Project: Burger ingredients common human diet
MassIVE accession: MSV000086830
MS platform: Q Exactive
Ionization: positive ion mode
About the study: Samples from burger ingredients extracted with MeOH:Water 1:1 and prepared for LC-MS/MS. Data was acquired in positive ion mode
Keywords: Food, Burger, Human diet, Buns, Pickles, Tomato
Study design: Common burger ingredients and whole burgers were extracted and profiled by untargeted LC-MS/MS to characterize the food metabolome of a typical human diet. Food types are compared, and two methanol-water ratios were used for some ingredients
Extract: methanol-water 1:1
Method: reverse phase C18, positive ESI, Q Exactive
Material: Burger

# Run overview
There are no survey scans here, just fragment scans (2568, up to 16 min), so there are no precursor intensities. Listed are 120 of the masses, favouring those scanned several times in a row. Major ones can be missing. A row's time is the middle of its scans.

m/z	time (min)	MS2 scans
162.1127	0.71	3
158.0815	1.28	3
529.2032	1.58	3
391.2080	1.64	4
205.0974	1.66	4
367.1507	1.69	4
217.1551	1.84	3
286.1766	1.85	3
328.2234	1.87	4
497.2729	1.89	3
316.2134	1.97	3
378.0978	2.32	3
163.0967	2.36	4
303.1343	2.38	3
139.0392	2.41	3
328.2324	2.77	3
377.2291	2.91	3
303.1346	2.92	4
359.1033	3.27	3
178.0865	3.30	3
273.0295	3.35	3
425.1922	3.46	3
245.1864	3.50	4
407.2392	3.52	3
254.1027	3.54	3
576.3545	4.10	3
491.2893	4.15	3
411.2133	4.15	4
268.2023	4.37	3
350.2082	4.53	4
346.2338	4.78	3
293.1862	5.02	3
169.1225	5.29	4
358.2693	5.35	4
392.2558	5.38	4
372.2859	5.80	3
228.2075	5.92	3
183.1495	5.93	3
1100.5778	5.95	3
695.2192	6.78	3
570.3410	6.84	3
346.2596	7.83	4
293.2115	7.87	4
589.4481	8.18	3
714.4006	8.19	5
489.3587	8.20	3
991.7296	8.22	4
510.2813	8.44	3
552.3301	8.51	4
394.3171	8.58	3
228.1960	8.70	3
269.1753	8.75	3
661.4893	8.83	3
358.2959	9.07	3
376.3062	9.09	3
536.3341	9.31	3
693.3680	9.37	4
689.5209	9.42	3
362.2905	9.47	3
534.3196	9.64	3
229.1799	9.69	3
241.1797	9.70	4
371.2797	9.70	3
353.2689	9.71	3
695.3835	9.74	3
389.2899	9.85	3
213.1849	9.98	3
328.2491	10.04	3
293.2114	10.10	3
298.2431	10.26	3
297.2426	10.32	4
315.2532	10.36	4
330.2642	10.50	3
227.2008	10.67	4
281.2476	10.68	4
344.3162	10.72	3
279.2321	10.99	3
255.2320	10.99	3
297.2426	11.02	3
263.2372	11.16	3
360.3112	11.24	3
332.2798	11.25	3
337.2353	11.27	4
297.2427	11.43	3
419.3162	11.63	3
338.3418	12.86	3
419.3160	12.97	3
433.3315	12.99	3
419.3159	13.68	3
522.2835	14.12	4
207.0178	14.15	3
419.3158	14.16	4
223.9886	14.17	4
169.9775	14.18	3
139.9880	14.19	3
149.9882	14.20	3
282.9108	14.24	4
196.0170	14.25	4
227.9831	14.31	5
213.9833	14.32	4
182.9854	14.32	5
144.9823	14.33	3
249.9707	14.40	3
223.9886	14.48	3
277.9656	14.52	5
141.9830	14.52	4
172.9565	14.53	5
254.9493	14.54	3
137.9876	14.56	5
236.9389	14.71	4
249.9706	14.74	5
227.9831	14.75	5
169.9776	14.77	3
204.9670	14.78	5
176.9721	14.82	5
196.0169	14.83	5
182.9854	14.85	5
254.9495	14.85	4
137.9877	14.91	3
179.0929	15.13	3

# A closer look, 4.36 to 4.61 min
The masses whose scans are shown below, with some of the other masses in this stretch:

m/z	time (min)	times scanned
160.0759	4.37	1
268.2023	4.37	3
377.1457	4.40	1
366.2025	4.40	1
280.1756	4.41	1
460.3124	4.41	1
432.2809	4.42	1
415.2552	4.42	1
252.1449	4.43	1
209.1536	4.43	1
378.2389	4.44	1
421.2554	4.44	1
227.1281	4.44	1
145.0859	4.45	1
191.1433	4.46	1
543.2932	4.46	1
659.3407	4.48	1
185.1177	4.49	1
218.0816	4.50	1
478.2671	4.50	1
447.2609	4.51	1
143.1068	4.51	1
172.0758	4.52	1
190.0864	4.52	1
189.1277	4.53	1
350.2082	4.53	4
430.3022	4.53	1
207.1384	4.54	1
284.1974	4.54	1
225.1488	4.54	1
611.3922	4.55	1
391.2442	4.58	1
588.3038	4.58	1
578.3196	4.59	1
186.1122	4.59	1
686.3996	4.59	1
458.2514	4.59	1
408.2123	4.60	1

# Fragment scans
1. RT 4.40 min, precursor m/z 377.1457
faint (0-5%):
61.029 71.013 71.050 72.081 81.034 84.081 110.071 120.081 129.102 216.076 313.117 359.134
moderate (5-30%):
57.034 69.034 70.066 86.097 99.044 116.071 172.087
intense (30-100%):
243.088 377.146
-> Level 2: Riboflavin | C17H20N4O6 | [M+H]+ | Cc1cc2nc3c(O)nc(=O)nc-3n(CC(O)C(O)C(O)CO)c2cc1C. Class: Organoheterocyclic compounds > Pteridines and derivatives.
Peaks:
  377.146 C17H21N4O6+ (precursor)
  243.088 C12H11N4O2+ (*n1c2nc(=O)nc(O)c-2nc2cc(C)c(C)cc21)
  216.076 C11H10N3O2+
  172.087 C10H10N3+
  99.044 C5H7O2+
  81.034 C5H5O+
  71.050 C4H7O+
  71.013 C3H3O2+
  69.034 C4H5O+
  61.029 C2H5O2+
  57.034 C3H5O+

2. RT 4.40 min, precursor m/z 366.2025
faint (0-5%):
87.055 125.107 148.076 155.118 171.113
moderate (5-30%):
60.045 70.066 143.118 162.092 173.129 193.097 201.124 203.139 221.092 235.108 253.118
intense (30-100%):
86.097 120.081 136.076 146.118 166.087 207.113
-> Ion C18H28N3O5+, likely [M+H]+ of C18H27N3O5; structure open. Estimated probability 0.99.
Peaks:
  253.118 C12H17N2O4+
  235.108 C12H15N2O3+
  221.092 C11H13N2O3+
  207.113 C11H15N2O2+
  203.139 C9H19N2O3+
  201.124 C9H17N2O3+
  193.097 C10H13N2O2+
  173.129 C8H17N2O2+
  166.087 C9H12NO2+
  162.092 C10H12NO+
  155.118 C8H15N2O+
  148.076 C9H10NO+
  146.118 C7H16NO2+
  143.118 C7H15N2O+
  136.076 C8H10NO+
  125.107 C7H13N2+
  120.081 C8H10N+
  87.055 C3H7N2O+
  86.097 C5H12N+
  70.066 C4H8N+
  60.045 C2H6NO+
Chance of each structure for C18H27N3O5 [M+H]+:
  Tyr-Ala-Leu, CC(C)CC(NC(=O)C(C)NC(=O)C(N)Cc1ccc(O)cc1)C(=O)O (0.06)
  Tyr-Ala-Ile, CCC(C)C(NC(=O)C(C)NC(=O)C(N)Cc1ccc(O)cc1)C(=O)O (0.05)
  Leu-Ser-Phe, CC(C)CC(N)C(=O)NC(CO)C(=O)NC(Cc1ccccc1)C(=O)O (0.04)
  other (0.85)

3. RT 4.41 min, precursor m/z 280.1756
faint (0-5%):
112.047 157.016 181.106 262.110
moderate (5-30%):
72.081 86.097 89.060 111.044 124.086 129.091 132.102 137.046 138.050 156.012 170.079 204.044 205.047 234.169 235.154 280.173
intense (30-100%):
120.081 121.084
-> Composition C12H26NO6+; not identified further. A better scan would help confirm this. Estimated probability 0.98.
Peaks:
  280.173 C12H26NO6+ (precursor)
  235.154 C11H23O5+ (CH3NO lost)
  129.091 C7H13O2+
  111.044 C6H7O2+
  89.060 C4H9O2+

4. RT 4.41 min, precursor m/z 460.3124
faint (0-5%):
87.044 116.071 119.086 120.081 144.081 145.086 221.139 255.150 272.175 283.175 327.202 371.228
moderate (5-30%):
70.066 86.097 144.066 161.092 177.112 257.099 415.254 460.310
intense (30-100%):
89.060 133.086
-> Tentatively PEG-10EO, CCOCCOCCOCCOCCOCCOCCOCCOCCOCCO (C20H42O10, [M+NH4]+). Estimated probability 0.52. Likely class: Organooxygen compounds.
Peaks:
  460.310 C20H46NO10+ (precursor)
  415.254 C18H39O10+ (C2H7N lost)
  177.112 C8H17O4+
  133.086 C6H13O3+
  89.060 C4H9O2+
  87.044 C4H7O2+
Chance of each structure for C20H42O10 [M+NH4]+:
  PEG-10EO, CCOCCOCCOCCOCCOCCOCCOCCOCCOCCO (0.52)
  other (0.48)

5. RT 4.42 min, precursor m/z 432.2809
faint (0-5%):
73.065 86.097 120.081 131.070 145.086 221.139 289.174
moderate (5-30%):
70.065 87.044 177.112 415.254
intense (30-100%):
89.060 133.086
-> [M+NH4]+ of C18H38O10, probably Nonaethylene glycol, OCCOCCOCCOCCOCCOCCOCCOCCOCCO. Estimated probability 0.87. Likely class: Organooxygen compounds.
Peaks:
  415.254 C18H39O10+ (NH3 lost)
  177.112 C8H17O4+ (*CCOCCOCCOCCO)
  145.086 C7H13O3+
  133.086 C6H13O3+ (*CCOCCOCCO)
  89.060 C4H9O2+ (*CCOCCO)
  87.044 C4H7O2+
Chance of each structure for C18H38O10 [M+NH4]+:
  Nonaethylene glycol, OCCOCCOCCOCCOCCOCCOCCOCCOCCO (0.87)
  other (0.13)

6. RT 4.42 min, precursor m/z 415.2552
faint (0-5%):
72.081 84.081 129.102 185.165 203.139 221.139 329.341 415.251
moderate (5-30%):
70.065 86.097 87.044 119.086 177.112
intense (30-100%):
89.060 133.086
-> Appears at about the same time as scan 5, and the two masses fit one molecule, C18H38O10, as [M+NH4]+ there and [M+H]+ here. Without that clue: By mass alone: 133.086 C6H13O3+, 119.086 C9H11+, 89.060 C4H9O2+, 87.044 C4H7O2+, 86.097 C5H12N+, 70.065 C4H8N+. Formula candidates: C19H35N4O6+ 0.30. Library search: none.

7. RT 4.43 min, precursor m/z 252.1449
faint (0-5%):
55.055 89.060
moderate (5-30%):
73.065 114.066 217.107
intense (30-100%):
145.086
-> Ion C10H22NO6+, likely [M+NH4]+ of C10H18O6; structure open. Estimated probability 0.97.
Peaks:
  217.107 C10H17O5+ (H2O + NH3 lost)
  145.086 C7H13O3+
  73.065 C4H9O+
Chance of each structure for C10H18O6 [M+NH4]+:
  4-(2-hydroxypropanoyloxy)butyl 2-hydroxypropanoate, CC(O)C(=O)OCCCCOC(=O)C(C)O (0.07)
  3-(2-hydroxypropanoyloxy)butan-2-yl 2-hydroxypropanoate, CC(O)C(=O)OC(C)C(C)OC(=O)C(C)O (0.04)
  2-(2-hydroxypropanoyloxy)butyl 2-hydroxypropanoate, CCC(COC(=O)C(C)O)OC(=O)C(C)O (0.03)
  other (0.86)

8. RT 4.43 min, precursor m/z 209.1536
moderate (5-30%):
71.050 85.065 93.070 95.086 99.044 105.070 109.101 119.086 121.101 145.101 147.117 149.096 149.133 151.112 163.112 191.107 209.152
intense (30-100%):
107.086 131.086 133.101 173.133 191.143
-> Composition C13H21O2+; not identified further. Estimated probability 1.00.
Peaks:
  209.152 C13H21O2+ (precursor)
  191.143 C13H19O+ (H2O lost)
  173.133 C13H17+ (2 H2O lost)
  163.112 C11H15O+ (C2H6O lost)
  151.112 C10H15O+ (C3H6O lost)
  149.133 C11H17+ (C2H4O2 lost)
  149.096 C10H13O+ (C3H8O lost)
  147.117 C11H15+ (C2H6O2 lost)
  145.101 C11H13+
  133.101 C10H13+ (C3H8O2 lost)
  131.086 C10H11+
  121.101 C9H13+ (C4H8O2 lost)
  119.086 C9H11+ (C4H10O2 lost)
  109.101 C8H13+
  107.086 C8H11+
  105.070 C8H9+
  99.044 C5H7O2+
  95.086 C7H11+
  93.070 C7H9+
  85.065 C5H9O+

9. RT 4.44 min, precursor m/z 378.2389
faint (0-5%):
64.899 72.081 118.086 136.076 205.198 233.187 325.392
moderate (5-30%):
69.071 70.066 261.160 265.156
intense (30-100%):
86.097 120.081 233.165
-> [M+H]+ of C20H31N3O4; a weak lead is Ile-Phe-Val, CCC(C)C(N)C(=O)NC(Cc1ccccc1)C(=O)NC(C(=O)O)C(C)C or something close to it. Estimated probability 0.56.
Peaks:
  265.156 C14H21N2O3+
  261.160 C15H21N2O2+
  233.165 C14H21N2O+
  120.081 C8H10N+
  86.097 C5H12N+
  72.081 C4H10N+
  70.066 C4H8N+
  69.071 C5H9+

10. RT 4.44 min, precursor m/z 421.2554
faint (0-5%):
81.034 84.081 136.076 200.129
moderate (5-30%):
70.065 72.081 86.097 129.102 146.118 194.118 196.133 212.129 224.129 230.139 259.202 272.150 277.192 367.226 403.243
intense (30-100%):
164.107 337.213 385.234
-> Best ion formula, uncertain: C19H37N2O8+. Estimated probability 0.56.
Peaks:
  403.243 C19H35N2O7+ (H2O lost)
  385.234 C19H33N2O6+ (2 H2O lost)
  337.213 C18H29N2O4+
  277.192 C16H25N2O2+
  272.150 C13H22NO5+
  259.202 C13H27N2O3+
  230.139 C11H20NO4+
  224.129 C12H18NO3+
  212.129 C11H18NO3+
  196.133 C11H18NO2+
  194.118 C11H16NO2+
  164.107 C10H14NO+
  146.118 C7H16NO2+
  129.102 C6H13N2O+
  86.097 C5H12N+
  84.081 C5H10N+
  81.034 C5H5O+
  72.081 C4H10N+
  70.065 C4H8N+
Chance of each structure for C19H36N2O8 [M+H]+:
  COC(=O)C(CC(C)C)NC(=O)C(CC(C)C)NCC(=O)C(O)C(O)C(O)CO (in silico) (0.15)
  other (0.85)

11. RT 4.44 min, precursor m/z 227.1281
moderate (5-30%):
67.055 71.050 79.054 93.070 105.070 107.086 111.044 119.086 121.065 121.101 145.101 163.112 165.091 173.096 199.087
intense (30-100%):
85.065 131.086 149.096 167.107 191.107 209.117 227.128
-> C12H18O4, [M+H]+: 12-hydroxyjasmonic acid or an isomer (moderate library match). O=C(O)CC1CCC(=O)C1CC=CCCO. Belongs to Lipids and lipid-like molecules / Fatty Acyls.
Peaks:
  227.128 C12H19O4+ (precursor)
  209.117 C12H17O3+ (H2O lost)
  191.107 C12H15O2+ (2 H2O lost)
  173.096 C12H13O+ (3 H2O lost)
  167.107 C10H15O2+ (C2H4O2 lost)
  165.091 C10H13O2+ (C2H6O2 lost)
  163.112 C11H15O+ (CH2O2 + H2O lost)
  149.096 C10H13O+ (C2H6O3 lost)
  145.101 C11H13+
  131.086 C10H11+
  119.086 C9H11+
  111.044 C6H7O2+
  105.070 C8H9+
  93.070 C7H9+
  85.065 C5H9O+
  79.054 C6H7+
  71.050 C4H7O+
  67.055 C5H7+

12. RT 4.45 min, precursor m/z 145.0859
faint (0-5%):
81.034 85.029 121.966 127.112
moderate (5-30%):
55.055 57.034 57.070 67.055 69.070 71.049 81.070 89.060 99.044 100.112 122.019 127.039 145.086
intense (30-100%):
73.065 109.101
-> Ion C7H13O3+, likely [M+H]+ of C7H12O3; structure open. Estimated probability 0.88.
Peaks:
  145.086 C7H13O3+ (precursor)
  99.044 C5H7O2+ (C2H6O lost)
  89.060 C4H9O2+ (C3H4O lost)
  81.070 C6H9+ (CH2O2 + H2O lost)
  73.065 C4H9O+ (C3H4O2 lost)
  71.049 C4H7O+ (C3H6O2 lost)
  69.070 C5H9+ (C2H4O3 lost)
  67.055 C5H7+ (C2H6O3 lost)
  57.070 C4H9+ (C3H4O3 lost)
  57.034 C3H5O+ (C4H8O2 lost)
  55.055 C4H7+ (C3H6O3 lost)
Chance of each structure for C7H12O3 [M+H]+:
  Ethyl levulinate, CCOC(=O)CCC(C)=O (0.22)
  other (0.78)

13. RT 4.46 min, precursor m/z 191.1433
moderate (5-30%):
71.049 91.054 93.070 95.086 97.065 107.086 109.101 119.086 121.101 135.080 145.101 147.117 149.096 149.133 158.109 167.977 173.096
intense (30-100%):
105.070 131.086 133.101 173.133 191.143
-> Composition C13H19O+; not identified further. Estimated probability 1.00.
Peaks:
  191.143 C13H19O+ (precursor)
  173.133 C13H17+ (H2O lost)
  149.133 C11H17+ (C2H2O lost)
  149.096 C10H13O+ (C3H6 lost)
  147.117 C11H15+ (C2H4O lost)
  145.101 C11H13+ (C2H6O lost)
  135.080 C9H11O+ (C4H8 lost)
  133.101 C10H13+ (C3H6O lost)
  131.086 C10H11+ (C3H8O lost)
  121.101 C9H13+ (C4H6O lost)
  119.086 C9H11+ (C4H8O lost)
  109.101 C8H13+ (C5H6O lost)
  107.086 C8H11+ (C5H8O lost)
  105.070 C8H9+ (C5H10O lost)
  97.065 C6H9O+ (C7H10 lost)
  95.086 C7H11+ (C6H8O lost)
  93.070 C7H9+ (C6H10O lost)
  91.054 C7H7+
  71.049 C4H7O+

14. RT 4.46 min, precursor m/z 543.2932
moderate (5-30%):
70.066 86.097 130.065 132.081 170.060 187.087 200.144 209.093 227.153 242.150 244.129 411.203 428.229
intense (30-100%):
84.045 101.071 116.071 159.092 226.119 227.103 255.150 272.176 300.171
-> Ion C27H39N6O6+, likely [M+H]+ of C27H38N6O6; structure open. Estimated probability 0.99.
Peaks:
  428.229 C22H30N5O4+
  411.203 C22H27N4O4+
  300.171 C17H22N3O2+
  272.176 C16H22N3O+
  255.150 C16H19N2O+
  244.129 C10H18N3O4+
  242.150 C11H20N3O3+
  227.103 C10H15N2O4+
  226.119 C10H16N3O3+
  209.093 C10H13N2O3+
  200.144 C14H18N+
  187.087 C11H11N2O+
  170.060 C11H8NO+
  159.092 C10H11N2+
  132.081 C9H10N+
  130.065 C9H8N+
  116.071 C5H10NO2+
  101.071 C4H9N2O+
  86.097 C5H12N+
  84.045 C4H6NO+
  70.066 C4H8N+
Chance of each structure for C27H38N6O6 [M+H]+:
  CC(C)CC(NC(=O)C(N)Cc1c[nH]c2ccccc12)C(=O)NC(CCC(N)=O)C(=O)N1CCCC1C(=O)O (in silico) (0.15)
  CCC(C)C(NC(=O)C(N)Cc1c[nH]c2ccccc12)C(=O)NC(CCC(N)=O)C(=O)N1CCCC1C(=O)O (in silico) (0.06)
  other (0.79)

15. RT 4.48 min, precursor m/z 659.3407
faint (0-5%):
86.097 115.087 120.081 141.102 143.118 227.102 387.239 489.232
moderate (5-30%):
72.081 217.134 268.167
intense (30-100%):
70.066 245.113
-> Likely CC(NC(=O)C(N)C(C)C)C(=O)N1CCCC1C(=O)NC(Cc1ccccc1)C(=O)N1CCCC1C(=O)NC(CCC(=O)O)C(=O)O or a close isomer (C32H46N6O9, [M+H]+). Estimated probability 0.74. Likely class: Carboxylic acids and derivatives.
Peaks:
  245.113 C10H17N2O5+
  217.134 C13H17N2O+
  120.081 C8H10N+
  86.097 C5H12N+
  72.081 C4H10N+
  70.066 C4H8N+

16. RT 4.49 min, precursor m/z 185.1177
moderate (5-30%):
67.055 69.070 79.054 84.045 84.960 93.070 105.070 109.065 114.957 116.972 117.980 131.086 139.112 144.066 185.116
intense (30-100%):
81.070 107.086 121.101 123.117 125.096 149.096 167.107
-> Ion C10H17O3+, likely [M+H]+ of C10H16O3; structure open. Estimated probability 0.81.
Peaks:
  185.116 C10H17O3+ (precursor)
  167.107 C10H15O2+ (H2O lost)
  149.096 C10H13O+ (2 H2O lost)
  139.112 C9H15O+ (CH2O2 lost)
  131.086 C10H11+ (3 H2O lost)
  125.096 C8H13O+ (C2H4O2 lost)
  123.117 C9H15+ (CH2O3 lost)
  121.101 C9H13+ (CH2O2 + H2O lost)
  109.065 C7H9O+ (C3H8O2 lost)
  107.086 C8H11+ (C2H6O3 lost)
  105.070 C8H9+
  93.070 C7H9+ (C3H8O3 lost)
  81.070 C6H9+
  79.054 C6H7+
  69.070 C5H9+
  67.055 C5H7+
Chance of each structure for C10H16O3 [M+H]+:
  CC(=O)CCCCC1CCC(=O)O1 (in silico) (0.08)
  3-isopropenyl-6-oxoheptanoic acid, C=C(C)C(CCC(C)=O)CC(=O)O (0.08)
  other (0.84)

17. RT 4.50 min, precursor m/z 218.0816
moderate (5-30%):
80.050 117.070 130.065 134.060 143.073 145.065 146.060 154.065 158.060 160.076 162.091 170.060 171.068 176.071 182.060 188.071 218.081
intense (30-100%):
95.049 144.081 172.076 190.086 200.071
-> Composition C12H12NO3+; not identified further. Estimated probability 0.99.
Peaks:
  218.081 C12H12NO3+ (precursor)
  200.071 C12H10NO2+ (H2O lost)
  190.086 C11H12NO2+ (CO lost)
  188.071 C11H10NO2+ (CH2O lost)
  182.060 C12H8NO+ (2 H2O lost)
  176.071 C10H10NO2+ (C2H2O lost)
  172.076 C11H10NO+ (CH2O2 lost)
  170.060 C11H8NO+ (CH4O2 lost)
  162.091 C10H12NO+ (C2O2 lost)
  160.076 C10H10NO+ (C2H2O2 lost)
  158.060 C10H8NO+ (C2H4O2 lost)
  154.065 C11H8N+ (CH2O2 + H2O lost)
  146.060 C9H8NO+ (C3H4O2 lost)
  145.065 C10H9O+ (C2H3NO2 lost)
  144.081 C10H10N+ (C2H2O3 lost)
  134.060 C8H8NO+ (C4H4O2 lost)
  130.065 C9H8N+ (C3H4O3 lost)
  117.070 C9H9+
  95.049 C6H7O+
  80.050 C5H6N+

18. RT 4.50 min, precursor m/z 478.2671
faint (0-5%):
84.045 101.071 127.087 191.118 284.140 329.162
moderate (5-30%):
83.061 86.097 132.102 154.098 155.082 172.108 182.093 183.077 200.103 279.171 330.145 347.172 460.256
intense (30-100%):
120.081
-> Ion C23H36N5O6+, likely [M+H]+ of C23H35N5O6; structure open. Estimated probability 1.00. Likely class: Polypeptides.
Peaks:
  460.256 C23H34N5O5+ (H2O lost)
  347.172 C17H23N4O4+
  330.145 C17H20N3O4+
  279.171 C15H23N2O3+
  200.103 C8H14N3O3+
  183.077 C8H11N2O3+
  182.093 C8H12N3O2+
  172.108 C7H14N3O2+
  155.082 C7H11N2O2+
  154.098 C7H12N3O+
  132.102 C6H14NO2+
  120.081 C8H10N+
  86.097 C5H12N+
  84.045 C4H6NO+
  83.061 C4H7N2+

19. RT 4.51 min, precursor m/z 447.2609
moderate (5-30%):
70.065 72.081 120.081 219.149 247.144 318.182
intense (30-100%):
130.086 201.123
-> By mass alone: 130.086 C6H12NO2+, 120.081 C8H10N+, 72.081 C4H10N+, 70.065 C4H8N+. Formula candidates: C23H35N4O5+ 0.45. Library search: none.

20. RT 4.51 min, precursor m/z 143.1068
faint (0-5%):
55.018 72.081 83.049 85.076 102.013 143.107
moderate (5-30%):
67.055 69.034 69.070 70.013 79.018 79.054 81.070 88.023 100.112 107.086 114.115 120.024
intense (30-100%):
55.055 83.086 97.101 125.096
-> Ion C8H15O2+, likely [M+H]+ of C8H14O2; structure open. Estimated probability 0.88.
Peaks:
  143.107 C8H15O2+ (precursor)
  125.096 C8H13O+ (H2O lost)
  107.086 C8H11+ (2 H2O lost)
  97.101 C7H13+ (CH2O2 lost)
  83.086 C6H11+ (C2H4O2 lost)
  81.070 C6H9+ (C2H6O2 lost)
  79.054 C6H7+
  69.070 C5H9+ (C3H6O2 lost)
  69.034 C4H5O+ (C4H10O lost)
  67.055 C5H7+ (C3H8O2 lost)
  55.055 C4H7+ (C4H8O2 lost)
  55.018 C3H3O+ (C5H12O lost)
Chance of each structure for C8H14O2 [M+H]+:
  CCCC1CCCC(=O)O1 (0.11)
  other (0.89)

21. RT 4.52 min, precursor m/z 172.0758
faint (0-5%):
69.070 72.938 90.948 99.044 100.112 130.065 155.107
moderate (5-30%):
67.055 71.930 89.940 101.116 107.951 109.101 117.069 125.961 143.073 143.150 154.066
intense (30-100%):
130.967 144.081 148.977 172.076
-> Composition C11H10NO+; not identified further. Possibly formed in the source. Some main peaks are unassigned, so the spectrum may be mixed.

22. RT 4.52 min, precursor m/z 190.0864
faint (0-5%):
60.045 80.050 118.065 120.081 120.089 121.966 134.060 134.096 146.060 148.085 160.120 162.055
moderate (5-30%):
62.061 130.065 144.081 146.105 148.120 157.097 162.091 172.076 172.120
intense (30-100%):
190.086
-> Composition C11H12NO2+; not identified further. Possibly formed in the source.

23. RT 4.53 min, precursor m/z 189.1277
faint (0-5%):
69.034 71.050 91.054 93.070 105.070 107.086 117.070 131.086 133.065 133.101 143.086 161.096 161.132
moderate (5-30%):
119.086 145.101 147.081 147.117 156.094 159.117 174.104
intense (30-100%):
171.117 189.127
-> Composition C13H17O+; not identified further. Possibly formed in the source. Estimated probability 1.00.
Peaks:
  189.127 C13H17O+ (precursor)
  174.104 C12H14O+•
  171.117 C13H15+ (H2O lost)
  161.132 C12H17+ (CO lost)
  161.096 C11H13O+ (C2H4 lost)
  159.117 C12H15+ (CH2O lost)
  156.094 C12H12+•
  147.117 C11H15+ (C2H2O lost)
  147.081 C10H11O+ (C3H6 lost)
  145.101 C11H13+ (C2H4O lost)
  143.086 C11H11+ (C2H6O lost)
  133.101 C10H13+ (C3H4O lost)
  133.065 C9H9O+ (C4H8 lost)
  131.086 C10H11+ (C3H6O lost)
  119.086 C9H11+ (C4H6O lost)
  117.070 C9H9+ (C4H8O lost)
  107.086 C8H11+ (C5H6O lost)
  105.070 C8H9+ (C5H8O lost)
  69.034 C4H5O+

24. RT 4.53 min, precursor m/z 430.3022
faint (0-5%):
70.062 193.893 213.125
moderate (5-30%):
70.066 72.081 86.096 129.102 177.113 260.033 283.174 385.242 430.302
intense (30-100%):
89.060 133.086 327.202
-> Best ion formula, uncertain: C19H44NO9+. Estimated probability 0.68.
Peaks:
  430.302 C19H44NO9+ (precursor)
  385.242 C17H37O9+ (C2H7N lost)
  327.202 C14H31O8+
  177.113 C8H17O4+
  133.086 C6H13O3+
  89.060 C4H9O2+

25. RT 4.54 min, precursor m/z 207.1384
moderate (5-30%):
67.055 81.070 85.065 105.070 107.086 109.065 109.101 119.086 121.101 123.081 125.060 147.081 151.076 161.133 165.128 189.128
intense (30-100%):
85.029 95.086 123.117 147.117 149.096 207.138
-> Composition C13H19O2+; not identified further. Estimated probability 0.99.
Peaks:
  207.138 C13H19O2+ (precursor)
  189.128 C13H17O+ (H2O lost)
  165.128 C11H17O+ (C2H2O lost)
  161.133 C12H17+ (CH2O2 lost)
  151.076 C9H11O2+ (C4H8 lost)
  149.096 C10H13O+ (C3H6O lost)
  147.117 C11H15+ (C2H4O2 lost)
  147.081 C10H11O+ (C3H8O lost)
  125.060 C7H9O2+ (C6H10 lost)
  123.117 C9H15+ (C4H4O2 lost)
  123.081 C8H11O+ (C5H8O lost)
  121.101 C9H13+ (C4H6O2 lost)
  119.086 C9H11+ (C4H8O2 lost)
  109.101 C8H13+ (C5H6O2 lost)
  109.065 C7H9O+ (C6H10O lost)
  107.086 C8H11+
  105.070 C8H9+
  95.086 C7H11+
  85.065 C5H9O+
  85.029 C4H5O2+
  81.070 C6H9+
  67.055 C5H7+

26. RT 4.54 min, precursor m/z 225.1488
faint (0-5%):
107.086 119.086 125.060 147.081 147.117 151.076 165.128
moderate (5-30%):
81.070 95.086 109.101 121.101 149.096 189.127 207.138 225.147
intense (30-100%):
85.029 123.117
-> Composition C13H21O3+; not identified further. Estimated probability 1.00.
Peaks:
  225.147 C13H21O3+ (precursor)
  207.138 C13H19O2+ (H2O lost)
  189.127 C13H17O+ (2 H2O lost)
  149.096 C10H13O+ (C3H8O2 lost)
  125.060 C7H9O2+
  123.117 C9H15+
  121.101 C9H13+
  109.101 C8H13+
  95.086 C7H11+
  85.029 C4H5O2+
  81.070 C6H9+

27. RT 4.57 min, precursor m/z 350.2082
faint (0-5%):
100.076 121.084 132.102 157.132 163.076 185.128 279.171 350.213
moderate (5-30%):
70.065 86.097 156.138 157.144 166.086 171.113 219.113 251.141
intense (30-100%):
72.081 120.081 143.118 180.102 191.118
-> Ion C18H28N3O4+, likely [M+H]+ of C18H27N3O4; structure open. Estimated probability 0.99. Likely class: Polypeptides.
Peaks:
  219.113 C12H15N2O2+
  191.118 C11H15N2O+
  180.102 C10H14NO2+
  171.113 C8H15N2O2+
  166.086 C9H12NO2+
  163.076 C10H11O2+
  156.138 C9H18NO+
  143.118 C7H15N2O+
  120.081 C8H10N+
  86.097 C5H12N+
  72.081 C4H10N+
  70.065 C4H8N+

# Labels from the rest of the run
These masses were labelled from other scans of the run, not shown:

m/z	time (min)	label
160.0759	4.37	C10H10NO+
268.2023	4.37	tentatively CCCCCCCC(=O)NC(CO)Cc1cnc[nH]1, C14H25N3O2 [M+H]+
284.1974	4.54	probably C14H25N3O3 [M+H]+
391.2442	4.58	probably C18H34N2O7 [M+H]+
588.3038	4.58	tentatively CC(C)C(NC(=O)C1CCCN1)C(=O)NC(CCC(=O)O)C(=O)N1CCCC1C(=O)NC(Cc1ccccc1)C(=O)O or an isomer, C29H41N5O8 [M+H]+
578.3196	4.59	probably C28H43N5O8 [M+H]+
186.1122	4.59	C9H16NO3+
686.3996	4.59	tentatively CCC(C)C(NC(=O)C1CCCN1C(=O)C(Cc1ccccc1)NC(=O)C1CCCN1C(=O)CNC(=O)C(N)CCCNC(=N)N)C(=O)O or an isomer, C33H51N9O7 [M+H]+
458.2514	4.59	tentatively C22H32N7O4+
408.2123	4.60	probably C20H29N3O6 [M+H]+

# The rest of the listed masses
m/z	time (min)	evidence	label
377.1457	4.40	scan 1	putatively Riboflavin, C17H20N4O6 [M+H]+
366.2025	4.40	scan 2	probably C18H27N3O5 [M+H]+
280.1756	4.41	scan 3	probably C12H26NO6+
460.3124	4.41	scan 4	tentatively PEG-10EO, C20H42O10 [M+NH4]+, usually a lab contaminant
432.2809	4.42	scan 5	likely Nonaethylene glycol, C18H38O10 [M+NH4]+, usually a lab contaminant
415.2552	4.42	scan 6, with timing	probably [M+H]+ of the molecule that gives 432.2809 (likely Nonaethylene glycol), usually a lab contaminant
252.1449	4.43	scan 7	probably C10H18O6 [M+NH4]+
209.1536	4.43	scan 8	C13H21O2+
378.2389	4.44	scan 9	tentatively Ile-Phe-Val or an isomer, C20H31N3O4 [M+H]+
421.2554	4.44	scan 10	tentatively C19H37N2O8+
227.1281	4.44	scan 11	tentatively 12-hydroxyjasmonic acid or an isomer, C12H18O4 [M+H]+
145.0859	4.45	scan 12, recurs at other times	probably C7H12O3 [M+H]+ (perhaps background, or a peak's tail)
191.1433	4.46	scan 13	C13H19O+
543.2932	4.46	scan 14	probably C27H38N6O6 [M+H]+
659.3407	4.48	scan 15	likely CC(NC(=O)C(N)C(C)C)C(=O)N1CCCC1C(=O)NC(Cc1ccccc1)C(=O)N1CCCC1C(=O)NC(CCC(=O)O)C(=O)O or an isomer, C32H46N6O9 [M+H]+
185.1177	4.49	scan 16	probably C10H16O3 [M+H]+
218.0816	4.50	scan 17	C12H12NO3+
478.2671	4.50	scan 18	probably C23H35N5O6 [M+H]+
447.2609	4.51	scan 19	unlabelled
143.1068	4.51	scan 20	probably C8H14O2 [M+H]+
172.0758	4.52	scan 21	probably C11H10NO+ (the spectrum may be mixed)
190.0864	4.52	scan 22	probably C11H12NO2+
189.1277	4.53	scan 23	C13H17O+
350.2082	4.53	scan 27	probably C18H27N3O4 [M+H]+
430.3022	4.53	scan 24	tentatively C19H44NO9+
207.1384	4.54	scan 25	C13H19O2+
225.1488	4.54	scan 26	C13H21O3+
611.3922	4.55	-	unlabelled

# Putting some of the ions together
- At 4.42 min, 2 masses probably come from one molecule, likely Nonaethylene glycol (C18H38O10), usually a lab contaminant: 432.2809 [M+NH4]+ and 415.2552 [M+H]+.